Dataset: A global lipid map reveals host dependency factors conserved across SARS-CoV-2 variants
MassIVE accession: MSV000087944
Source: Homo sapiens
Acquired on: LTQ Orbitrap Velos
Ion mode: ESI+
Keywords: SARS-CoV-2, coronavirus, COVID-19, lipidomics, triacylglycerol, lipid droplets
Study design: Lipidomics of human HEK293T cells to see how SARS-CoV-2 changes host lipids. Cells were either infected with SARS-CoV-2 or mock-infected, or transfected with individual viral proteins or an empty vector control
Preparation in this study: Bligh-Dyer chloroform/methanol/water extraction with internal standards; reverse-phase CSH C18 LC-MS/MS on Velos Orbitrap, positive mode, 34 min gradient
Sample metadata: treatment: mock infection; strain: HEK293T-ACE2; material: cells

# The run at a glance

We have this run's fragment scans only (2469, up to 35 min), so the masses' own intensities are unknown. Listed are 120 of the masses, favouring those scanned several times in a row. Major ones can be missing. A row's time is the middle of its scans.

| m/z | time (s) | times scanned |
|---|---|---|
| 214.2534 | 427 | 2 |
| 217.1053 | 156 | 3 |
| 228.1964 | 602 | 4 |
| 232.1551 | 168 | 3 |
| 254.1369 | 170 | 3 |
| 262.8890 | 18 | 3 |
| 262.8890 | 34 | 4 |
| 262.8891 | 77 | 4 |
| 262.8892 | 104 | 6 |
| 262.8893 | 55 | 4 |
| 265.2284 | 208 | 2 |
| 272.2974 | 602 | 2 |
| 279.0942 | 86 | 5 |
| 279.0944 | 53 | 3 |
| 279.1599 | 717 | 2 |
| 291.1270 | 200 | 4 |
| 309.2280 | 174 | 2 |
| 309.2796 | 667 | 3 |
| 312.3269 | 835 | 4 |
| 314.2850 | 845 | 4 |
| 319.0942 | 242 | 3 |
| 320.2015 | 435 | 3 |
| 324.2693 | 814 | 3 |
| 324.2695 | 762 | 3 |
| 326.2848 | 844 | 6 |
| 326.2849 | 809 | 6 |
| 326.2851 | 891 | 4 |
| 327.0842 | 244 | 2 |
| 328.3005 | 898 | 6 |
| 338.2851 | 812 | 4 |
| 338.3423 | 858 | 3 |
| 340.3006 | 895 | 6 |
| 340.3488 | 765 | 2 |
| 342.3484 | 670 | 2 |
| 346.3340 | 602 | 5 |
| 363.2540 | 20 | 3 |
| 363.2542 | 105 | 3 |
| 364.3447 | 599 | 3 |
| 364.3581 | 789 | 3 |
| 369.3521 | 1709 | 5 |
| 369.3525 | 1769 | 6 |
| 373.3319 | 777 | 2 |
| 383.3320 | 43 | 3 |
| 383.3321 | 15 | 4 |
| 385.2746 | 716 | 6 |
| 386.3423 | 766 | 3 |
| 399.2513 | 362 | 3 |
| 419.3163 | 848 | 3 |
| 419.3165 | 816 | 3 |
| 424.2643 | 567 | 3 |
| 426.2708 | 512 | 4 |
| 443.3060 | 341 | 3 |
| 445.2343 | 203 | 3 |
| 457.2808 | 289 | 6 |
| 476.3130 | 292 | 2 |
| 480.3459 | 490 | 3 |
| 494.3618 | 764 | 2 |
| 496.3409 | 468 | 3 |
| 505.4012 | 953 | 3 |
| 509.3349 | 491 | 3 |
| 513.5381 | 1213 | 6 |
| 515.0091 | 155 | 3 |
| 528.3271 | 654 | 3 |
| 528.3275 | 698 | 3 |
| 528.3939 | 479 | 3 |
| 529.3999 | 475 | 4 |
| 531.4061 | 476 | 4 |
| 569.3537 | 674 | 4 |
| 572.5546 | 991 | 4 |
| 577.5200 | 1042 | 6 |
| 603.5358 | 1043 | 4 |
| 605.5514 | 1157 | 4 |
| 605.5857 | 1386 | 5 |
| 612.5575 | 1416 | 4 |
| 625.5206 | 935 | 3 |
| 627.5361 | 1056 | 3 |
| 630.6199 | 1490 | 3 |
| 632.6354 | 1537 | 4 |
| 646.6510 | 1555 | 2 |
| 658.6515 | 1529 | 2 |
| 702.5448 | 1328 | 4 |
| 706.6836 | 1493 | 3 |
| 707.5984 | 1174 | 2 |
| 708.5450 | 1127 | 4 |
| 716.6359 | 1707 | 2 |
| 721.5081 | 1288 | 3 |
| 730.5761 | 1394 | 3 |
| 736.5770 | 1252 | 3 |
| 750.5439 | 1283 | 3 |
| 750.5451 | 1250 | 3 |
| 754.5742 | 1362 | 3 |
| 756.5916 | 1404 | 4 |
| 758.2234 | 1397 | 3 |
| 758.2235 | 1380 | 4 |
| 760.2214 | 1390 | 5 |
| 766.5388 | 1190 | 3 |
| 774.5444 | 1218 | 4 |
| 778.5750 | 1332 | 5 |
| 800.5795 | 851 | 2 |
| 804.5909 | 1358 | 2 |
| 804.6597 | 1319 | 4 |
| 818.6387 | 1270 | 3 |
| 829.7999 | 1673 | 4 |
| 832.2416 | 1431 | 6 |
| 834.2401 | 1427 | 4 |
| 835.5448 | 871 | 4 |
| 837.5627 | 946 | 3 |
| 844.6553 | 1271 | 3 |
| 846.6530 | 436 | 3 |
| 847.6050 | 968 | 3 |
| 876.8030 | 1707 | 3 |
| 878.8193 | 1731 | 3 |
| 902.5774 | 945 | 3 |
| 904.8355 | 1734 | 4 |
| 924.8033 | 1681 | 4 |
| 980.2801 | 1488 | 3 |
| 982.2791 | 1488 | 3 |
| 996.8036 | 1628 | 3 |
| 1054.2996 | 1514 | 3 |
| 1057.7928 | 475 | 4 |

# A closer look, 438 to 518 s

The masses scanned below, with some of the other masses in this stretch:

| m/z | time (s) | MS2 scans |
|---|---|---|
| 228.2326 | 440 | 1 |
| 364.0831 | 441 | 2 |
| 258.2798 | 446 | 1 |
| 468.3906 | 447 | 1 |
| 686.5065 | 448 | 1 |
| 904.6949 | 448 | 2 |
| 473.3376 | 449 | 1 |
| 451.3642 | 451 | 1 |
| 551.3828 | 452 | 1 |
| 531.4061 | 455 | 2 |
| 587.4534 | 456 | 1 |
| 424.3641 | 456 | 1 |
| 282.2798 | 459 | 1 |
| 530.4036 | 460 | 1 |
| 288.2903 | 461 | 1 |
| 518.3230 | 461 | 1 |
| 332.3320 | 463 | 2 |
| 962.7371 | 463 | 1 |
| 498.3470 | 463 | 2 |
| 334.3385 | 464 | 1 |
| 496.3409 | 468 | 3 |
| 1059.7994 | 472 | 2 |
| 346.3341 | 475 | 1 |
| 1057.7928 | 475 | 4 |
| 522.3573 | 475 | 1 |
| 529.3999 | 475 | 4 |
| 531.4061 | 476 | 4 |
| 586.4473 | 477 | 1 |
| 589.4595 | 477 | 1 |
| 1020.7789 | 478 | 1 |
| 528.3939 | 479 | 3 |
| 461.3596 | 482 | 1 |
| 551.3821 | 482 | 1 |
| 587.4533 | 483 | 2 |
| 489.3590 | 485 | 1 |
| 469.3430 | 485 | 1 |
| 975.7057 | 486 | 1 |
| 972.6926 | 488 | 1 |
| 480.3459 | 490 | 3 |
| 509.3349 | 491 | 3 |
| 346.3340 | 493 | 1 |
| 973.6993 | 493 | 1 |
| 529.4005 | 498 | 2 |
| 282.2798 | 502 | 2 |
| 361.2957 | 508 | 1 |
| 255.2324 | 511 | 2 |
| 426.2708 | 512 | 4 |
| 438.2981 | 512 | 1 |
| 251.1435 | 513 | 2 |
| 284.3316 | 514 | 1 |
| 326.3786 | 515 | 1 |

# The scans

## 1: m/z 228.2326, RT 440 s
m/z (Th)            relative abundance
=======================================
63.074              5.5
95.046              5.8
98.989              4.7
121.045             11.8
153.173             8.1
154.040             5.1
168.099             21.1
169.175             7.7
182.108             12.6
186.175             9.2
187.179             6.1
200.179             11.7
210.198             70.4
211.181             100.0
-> Best ion formula, uncertain: C14H30NO+. This scan alone may not settle the call. Much of the strong signal is not assigned to this ion.

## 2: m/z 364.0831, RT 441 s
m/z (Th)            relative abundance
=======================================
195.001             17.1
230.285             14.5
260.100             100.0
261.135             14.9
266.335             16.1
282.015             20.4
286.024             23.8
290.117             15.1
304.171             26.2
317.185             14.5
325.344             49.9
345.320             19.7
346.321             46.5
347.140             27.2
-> Ion formula C21H18NOS2+; adduct and structure open. This scan alone may not settle the call. Much of the strong signal is not assigned to this ion.

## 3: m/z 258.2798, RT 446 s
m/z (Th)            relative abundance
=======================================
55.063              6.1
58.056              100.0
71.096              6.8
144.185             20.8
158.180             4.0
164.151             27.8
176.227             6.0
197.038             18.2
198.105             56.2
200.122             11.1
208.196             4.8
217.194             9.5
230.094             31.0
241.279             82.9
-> Best ion formula, uncertain: C16H36NO+. This scan alone may not settle the call. Much of the strong signal is not assigned to this ion.

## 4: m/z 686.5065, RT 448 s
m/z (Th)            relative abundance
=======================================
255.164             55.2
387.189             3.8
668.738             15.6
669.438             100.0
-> Ion formula C34H72NO12+; adduct and structure open. This scan alone may not settle the call. Much of the strong signal is not assigned to this ion.

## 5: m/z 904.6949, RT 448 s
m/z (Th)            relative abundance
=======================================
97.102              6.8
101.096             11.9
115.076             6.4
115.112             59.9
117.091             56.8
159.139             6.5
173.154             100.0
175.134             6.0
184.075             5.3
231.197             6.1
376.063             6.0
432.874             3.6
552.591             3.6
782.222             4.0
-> Best ion formula, uncertain: C46H98NO15+. Estimated probability 0.66.
Ranked candidates for C46H94O15 [M+NH4]+: 0.43 CCCCOCC(C)OCC(C)OCC(C)OCC(C)OCC(C)OCC(C)OCC(C)OCC(C)OCC(C)OCC(C)OCC(C)OCC(C)OCC(C)OCC(C)O | 0.09 CCCCOC(C)COC(C)COC(C)COC(C)COC(C)COC(C)COC(C)COC(C)COC(C)COC(C)COC(C)COC(C)COC(C)COC(C)CO | 0.48 none of these
Peak assignments: 97.102: C7H13+ | 101.096: C6H13O+ | 115.076: C6H11O2+ | 115.112: C7H15O+ | 117.091: C6H13O2+ | 159.139: C9H19O2+ | 173.154: C10H21O2+ | 175.134: C9H19O3+ | 231.197: C13H27O3+

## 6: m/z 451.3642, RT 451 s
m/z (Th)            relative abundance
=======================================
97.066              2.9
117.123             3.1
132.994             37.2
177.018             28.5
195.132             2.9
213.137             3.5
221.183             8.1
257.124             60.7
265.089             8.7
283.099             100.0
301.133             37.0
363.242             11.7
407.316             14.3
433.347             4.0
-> Ion formula C24H51O7+; adduct and structure open. Another ion of the same compound would help confirm this. Much of the strong signal is not assigned to this ion.

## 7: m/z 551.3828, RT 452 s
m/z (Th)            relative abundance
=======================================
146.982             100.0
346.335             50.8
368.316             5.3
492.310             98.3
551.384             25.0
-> Best ion formula, uncertain: C32H52N2NaO4+. Another ion of the same compound would help confirm this. Estimated probability 0.66.
Peak assignments: 346.335: C23H42N2+• | 368.316: C22H42NO3+ | 492.310: C29H43NNaO4+ (C3H9N lost) | 551.384: C32H52N2NaO4+ precursor

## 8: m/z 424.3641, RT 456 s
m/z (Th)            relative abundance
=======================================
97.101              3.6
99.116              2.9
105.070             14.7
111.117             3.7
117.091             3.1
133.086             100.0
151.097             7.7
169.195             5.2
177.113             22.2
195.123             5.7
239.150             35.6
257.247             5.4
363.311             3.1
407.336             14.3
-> Likely Laureth-5, CCCCCCCCCCCCOCCOCCOCCOCCOCCO or a close isomer (C22H46O6, [M+NH4]+). Estimated probability 0.75. Likely class: Organooxygen compounds.
Peak assignments: 105.070: C8H9+ | 151.097: C6H15O4+ | 169.195: C12H25+ | 195.123: C8H19O5+ | 239.150: C10H23O6+

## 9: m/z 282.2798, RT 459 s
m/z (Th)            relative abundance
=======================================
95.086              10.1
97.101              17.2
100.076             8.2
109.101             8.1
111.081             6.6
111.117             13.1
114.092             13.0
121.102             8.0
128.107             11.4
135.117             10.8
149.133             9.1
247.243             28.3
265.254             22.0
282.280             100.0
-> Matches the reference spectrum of FA 18:1 amide: C18H35NO, ion [M+H]+. Compound class: fatty acid amide.
Peak assignments: 95.086: C7H11+ | 97.101: C7H13+ | 100.076: C5H10NO+ | 109.101: C8H13+ | 111.081: C7H11O+ | 111.117: C8H15+ | 114.092: C6H12NO+ | 121.102: C9H13+ | 128.107: C7H14NO+ | 135.117: C10H15+ | 149.133: C11H17+ | 247.243: C18H31+ (H2O + NH3 lost) | 265.254: C18H33O+ (NH3 lost) | 282.280: C18H36NO+ precursor

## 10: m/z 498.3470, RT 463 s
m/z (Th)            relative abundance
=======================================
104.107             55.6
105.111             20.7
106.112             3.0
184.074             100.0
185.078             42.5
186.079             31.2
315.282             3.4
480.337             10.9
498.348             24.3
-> Best ion formula, uncertain: C24H51NO7P+. The selected precursor is its M+2 isotope peak. Estimated probability 0.79.

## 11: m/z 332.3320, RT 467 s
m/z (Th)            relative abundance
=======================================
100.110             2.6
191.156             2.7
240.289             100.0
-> Best ion formula, uncertain: C23H42N+. Much of the strong signal is not assigned to this ion.

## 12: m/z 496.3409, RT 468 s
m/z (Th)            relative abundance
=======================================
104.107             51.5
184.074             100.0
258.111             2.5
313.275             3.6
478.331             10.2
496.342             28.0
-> lysophosphatidylcholine; LPC 16:0; C24H50NO7P; [M+H]+.
Peak assignments: 104.107: C5H14NO+ | 184.074: C5H15NO4P+ | 478.331: C24H49NO6P+ (H2O lost) | 496.342: C24H51NO7P+ precursor

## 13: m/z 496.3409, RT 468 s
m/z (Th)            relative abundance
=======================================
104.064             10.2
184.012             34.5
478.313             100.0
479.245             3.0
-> Best ion formula, uncertain: C24H51NO7P+. This scan alone may not settle the call. Much of the strong signal is not assigned to this ion.

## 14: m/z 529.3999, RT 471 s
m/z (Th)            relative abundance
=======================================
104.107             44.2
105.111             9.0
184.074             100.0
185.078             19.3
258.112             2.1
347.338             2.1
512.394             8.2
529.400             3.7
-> Ranked ion formulas (unconfirmed): C32H53N2O4+ 0.37; C25H58N2O7P+ 0.10. By mass alone: 104.107 C5H14NO+.

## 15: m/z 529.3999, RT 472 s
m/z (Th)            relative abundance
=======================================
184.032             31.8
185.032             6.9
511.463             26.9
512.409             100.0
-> Best ion formula, uncertain: C32H53N2O4+. This scan alone may not settle the call. Much of the strong signal is not assigned to this ion.

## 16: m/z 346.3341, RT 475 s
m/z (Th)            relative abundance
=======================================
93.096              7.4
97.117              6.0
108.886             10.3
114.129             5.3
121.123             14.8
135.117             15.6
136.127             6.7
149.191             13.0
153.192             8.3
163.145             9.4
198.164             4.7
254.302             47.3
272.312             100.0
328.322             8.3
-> By mass alone: 135.117 C10H15+.

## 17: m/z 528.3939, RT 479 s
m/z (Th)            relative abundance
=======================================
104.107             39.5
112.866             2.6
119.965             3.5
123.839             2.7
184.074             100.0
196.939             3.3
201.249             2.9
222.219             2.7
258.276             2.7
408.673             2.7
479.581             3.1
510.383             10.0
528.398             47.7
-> Ranked ion formulas (unconfirmed): C28H55N3O4P+ 0.13. By mass alone: 104.107 C5H14NO+.

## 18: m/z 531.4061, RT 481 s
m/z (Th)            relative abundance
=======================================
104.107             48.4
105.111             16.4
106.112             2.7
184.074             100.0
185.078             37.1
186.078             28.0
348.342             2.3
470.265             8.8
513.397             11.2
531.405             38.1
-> Precursor loses H2O to 513.397. By mass alone: 104.107 C5H14NO+.

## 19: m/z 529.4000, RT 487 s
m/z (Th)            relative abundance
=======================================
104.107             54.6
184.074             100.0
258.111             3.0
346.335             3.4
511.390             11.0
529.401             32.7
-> Ranked ion formulas (unconfirmed): C32H53N2O4+ 0.55; C25H58N2O7P+ 0.28. The first would be C32H52N2O4 as [M+H]+. Assuming C32H53N2O4+: peaks explained: 511.390 C32H51N2O3+, 104.107 C5H14NO+. Precursor loses H2O to 511.390.

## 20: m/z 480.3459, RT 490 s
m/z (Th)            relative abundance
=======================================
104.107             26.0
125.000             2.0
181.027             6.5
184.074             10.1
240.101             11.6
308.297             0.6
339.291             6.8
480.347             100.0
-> C24H51NO6P+; most likely C24H50NO6P as [M+H]+. No structure assigned. Estimated probability 0.95. Likely class: Glycerophospholipids.
Peak assignments: 104.107: C5H14NO+ | 125.000: C2H6O4P+ | 181.027: C5H10O5P+ | 184.074: C5H15NO4P+ | 240.101: C8H19NO5P+ | 339.291: C21H39O3+ | 480.347: C24H51NO6P+ precursor

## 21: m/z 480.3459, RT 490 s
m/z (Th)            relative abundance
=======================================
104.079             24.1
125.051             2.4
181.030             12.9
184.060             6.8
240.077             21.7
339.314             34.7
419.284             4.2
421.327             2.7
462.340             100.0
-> Ion formula C24H51NO6P+; adduct and structure open. This scan alone may not settle the call.

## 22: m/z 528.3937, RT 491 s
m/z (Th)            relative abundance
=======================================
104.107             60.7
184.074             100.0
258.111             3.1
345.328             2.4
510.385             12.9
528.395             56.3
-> Ranked ion formulas (unconfirmed): C28H55N3O4P+ 0.11. Precursor loses H2O to 510.385. By mass alone: 104.107 C5H14NO+.

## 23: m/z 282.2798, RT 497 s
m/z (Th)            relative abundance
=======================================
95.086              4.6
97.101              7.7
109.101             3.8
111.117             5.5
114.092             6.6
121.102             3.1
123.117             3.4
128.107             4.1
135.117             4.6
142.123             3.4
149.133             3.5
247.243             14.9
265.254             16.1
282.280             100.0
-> FA 18:1 amide, C18H35NO, [M+H]+ (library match). Belongs to fatty acid amide.
Peak assignments: 95.086: C7H11+ | 97.101: C7H13+ | 109.101: C8H13+ | 111.117: C8H15+ | 114.092: C6H12NO+ | 121.102: C9H13+ | 123.117: C9H15+ | 128.107: C7H14NO+ | 135.117: C10H15+ | 142.123: C8H16NO+ | 149.133: C11H17+ | 247.243: C18H31+ (H2O + NH3 lost) | 265.254: C18H33O+ (NH3 lost) | 282.280: C18H36NO+ precursor

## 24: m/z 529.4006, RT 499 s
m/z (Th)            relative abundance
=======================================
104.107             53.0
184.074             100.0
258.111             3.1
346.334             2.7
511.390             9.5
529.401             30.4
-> Precursor ion composition C32H53N2O4+; no structure assigned.
Peak assignments: 104.107: C5H14NO+ | 511.390: C32H51N2O3+ (H2O lost) | 529.401: C32H53N2O4+ precursor

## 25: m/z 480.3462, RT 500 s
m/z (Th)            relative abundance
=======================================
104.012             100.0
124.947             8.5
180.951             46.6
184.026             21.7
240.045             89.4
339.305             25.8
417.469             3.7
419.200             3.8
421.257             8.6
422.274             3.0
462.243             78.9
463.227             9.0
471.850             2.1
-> Ion formula C24H51NO6P+; adduct and structure open. This scan alone may not settle the call.

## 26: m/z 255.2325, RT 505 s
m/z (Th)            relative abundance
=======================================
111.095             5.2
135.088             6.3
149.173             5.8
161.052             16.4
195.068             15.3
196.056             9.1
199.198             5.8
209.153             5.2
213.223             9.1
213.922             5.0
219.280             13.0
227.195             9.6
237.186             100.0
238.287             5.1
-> Best ion formula, uncertain: C16H31O2+. This scan alone may not settle the call. Much of the strong signal is not assigned to this ion.

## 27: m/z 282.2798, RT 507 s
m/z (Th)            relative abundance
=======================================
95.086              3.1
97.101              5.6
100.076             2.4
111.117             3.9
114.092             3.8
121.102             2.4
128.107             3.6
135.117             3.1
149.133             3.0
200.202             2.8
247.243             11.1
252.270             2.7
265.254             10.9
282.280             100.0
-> Ion formula C18H36NO+; adduct and structure open. Estimated probability 1.00. Likely class: Fatty Acyls.
Peak assignments: 95.086: C7H11+ | 97.101: C7H13+ | 100.076: C5H10NO+ | 111.117: C8H15+ | 114.092: C6H12NO+ | 121.102: C9H13+ | 128.107: C7H14NO+ | 135.117: C10H15+ | 149.133: C11H17+ | 200.202: C12H26NO+ (C6H10 lost) | 247.243: C18H31+ (H2O + NH3 lost) | 252.270: C17H34N+ (CH2O lost) | 265.254: C18H33O+ (NH3 lost) | 282.280: C18H36NO+ precursor

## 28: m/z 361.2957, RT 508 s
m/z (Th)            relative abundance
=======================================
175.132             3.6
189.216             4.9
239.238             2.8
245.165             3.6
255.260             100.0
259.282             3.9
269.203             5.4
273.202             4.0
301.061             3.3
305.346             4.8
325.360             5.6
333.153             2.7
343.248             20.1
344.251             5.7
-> Best ion formula, uncertain: C20H41O5+. This scan alone may not settle the call. Much of the strong signal is not assigned to this ion.

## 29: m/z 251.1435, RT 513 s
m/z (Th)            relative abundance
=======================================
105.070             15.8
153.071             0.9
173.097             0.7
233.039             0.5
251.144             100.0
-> Ion formula C18H19O+; adduct and structure open. Estimated probability 0.98.
Peak assignments: 105.070: C8H9+ | 153.071: C12H9+ (C6H10O lost) | 173.097: C12H13O+ (C6H6 lost) | 251.144: C18H19O+ precursor

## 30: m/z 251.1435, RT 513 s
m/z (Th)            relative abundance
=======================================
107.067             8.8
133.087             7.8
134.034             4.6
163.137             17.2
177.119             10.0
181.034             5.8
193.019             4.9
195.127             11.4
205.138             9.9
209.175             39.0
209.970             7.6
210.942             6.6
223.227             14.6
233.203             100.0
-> Ion formula C18H19O+; adduct and structure open. This scan alone may not settle the call. Much of the strong signal is not assigned to this ion.

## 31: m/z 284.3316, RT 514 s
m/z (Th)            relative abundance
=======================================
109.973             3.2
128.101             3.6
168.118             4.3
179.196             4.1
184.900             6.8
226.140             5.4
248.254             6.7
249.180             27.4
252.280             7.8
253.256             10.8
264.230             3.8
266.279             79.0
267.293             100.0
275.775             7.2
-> Best ion formula, uncertain: C19H42N+. Much of the strong signal is not assigned to this ion.

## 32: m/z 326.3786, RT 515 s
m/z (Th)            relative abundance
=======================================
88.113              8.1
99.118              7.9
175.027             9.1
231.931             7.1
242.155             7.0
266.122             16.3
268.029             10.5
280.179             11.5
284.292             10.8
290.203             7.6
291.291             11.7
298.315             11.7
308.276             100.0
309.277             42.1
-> Best ion formula, uncertain: C22H48N+. Much of the strong signal is not assigned to this ion.

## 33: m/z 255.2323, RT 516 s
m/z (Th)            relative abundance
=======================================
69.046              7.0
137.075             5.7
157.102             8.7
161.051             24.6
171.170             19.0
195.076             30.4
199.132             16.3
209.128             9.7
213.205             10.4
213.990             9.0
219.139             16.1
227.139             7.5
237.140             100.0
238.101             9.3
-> Ion formula C16H31O2+; adduct and structure open. This scan alone may not settle the call. Much of the strong signal is not assigned to this ion.

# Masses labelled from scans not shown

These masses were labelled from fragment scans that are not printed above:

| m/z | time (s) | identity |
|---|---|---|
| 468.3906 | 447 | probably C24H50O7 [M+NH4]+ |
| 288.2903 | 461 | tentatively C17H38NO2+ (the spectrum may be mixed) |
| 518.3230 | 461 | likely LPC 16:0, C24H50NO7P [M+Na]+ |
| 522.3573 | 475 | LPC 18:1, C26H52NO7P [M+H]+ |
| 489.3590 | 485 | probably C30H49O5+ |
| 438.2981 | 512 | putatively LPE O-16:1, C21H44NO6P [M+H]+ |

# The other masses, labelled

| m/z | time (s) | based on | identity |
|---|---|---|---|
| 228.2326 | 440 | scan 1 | tentatively C14H30NO+ (the spectrum may be mixed) |
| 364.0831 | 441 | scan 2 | probably C21H18NOS2+ (the spectrum may be mixed) |
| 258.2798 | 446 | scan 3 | tentatively C16H36NO+ (the spectrum may be mixed) |
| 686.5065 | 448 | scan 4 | probably C34H72NO12+ (the spectrum may be mixed) |
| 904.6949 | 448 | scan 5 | tentatively C46H98NO15+ |
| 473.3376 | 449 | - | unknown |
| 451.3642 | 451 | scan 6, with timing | probably [M+H]+ of the molecule that gives 468.3906 (C24H50O7) |
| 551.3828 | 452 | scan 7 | tentatively C32H52N2NaO4+ |
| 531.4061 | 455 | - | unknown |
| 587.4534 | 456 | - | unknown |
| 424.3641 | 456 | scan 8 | likely Laureth-5 or an isomer, C22H46O6 [M+NH4]+, usually a lab contaminant |
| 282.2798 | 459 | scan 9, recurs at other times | putatively FA 18:1 amide, C18H35NO [M+H]+, usually a lab contaminant (perhaps background, or a peak's tail) |
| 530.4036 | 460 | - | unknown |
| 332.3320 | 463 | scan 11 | tentatively C23H42N+ (the spectrum may be mixed) |
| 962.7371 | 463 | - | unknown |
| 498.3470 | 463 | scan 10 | perhaps an isotope peak of C24H51NO7P+ |
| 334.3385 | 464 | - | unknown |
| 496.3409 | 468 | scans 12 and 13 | LPC 16:0, C24H50NO7P [M+H]+ |
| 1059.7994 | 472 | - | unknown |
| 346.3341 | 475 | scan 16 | unknown |
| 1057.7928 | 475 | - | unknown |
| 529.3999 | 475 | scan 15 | tentatively C32H53N2O4+ (the spectrum may be mixed) |
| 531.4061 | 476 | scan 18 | unknown |
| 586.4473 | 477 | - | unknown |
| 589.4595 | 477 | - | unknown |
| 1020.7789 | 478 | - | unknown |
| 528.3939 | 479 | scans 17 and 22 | unknown |
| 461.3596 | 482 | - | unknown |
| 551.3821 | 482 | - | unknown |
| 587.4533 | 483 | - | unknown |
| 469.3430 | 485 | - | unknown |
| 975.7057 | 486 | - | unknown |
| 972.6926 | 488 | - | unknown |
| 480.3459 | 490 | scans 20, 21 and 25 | probably C24H50NO6P [M+H]+ |
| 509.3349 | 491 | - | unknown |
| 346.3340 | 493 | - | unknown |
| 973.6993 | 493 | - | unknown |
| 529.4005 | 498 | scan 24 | C32H53N2O4+ |
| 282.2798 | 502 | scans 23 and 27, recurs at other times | putatively FA 18:1 amide, C18H35NO [M+H]+, usually a lab contaminant (perhaps background, or a peak's tail) |
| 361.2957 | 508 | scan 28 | tentatively C20H41O5+ (the spectrum may be mixed) |
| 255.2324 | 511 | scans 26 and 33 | tentatively C16H31O2+ (the spectrum may be mixed) |
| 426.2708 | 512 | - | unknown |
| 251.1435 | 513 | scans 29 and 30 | C18H19O+ |
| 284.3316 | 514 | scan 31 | tentatively C19H42N+ (the spectrum may be mixed) |
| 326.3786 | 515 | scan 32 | tentatively C22H48N+ (the spectrum may be mixed) |

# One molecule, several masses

- At 447 s, 2 masses probably come from one molecule, C24H50O7: 468.3906 [M+NH4]+ and 451.3642 [M+H]+.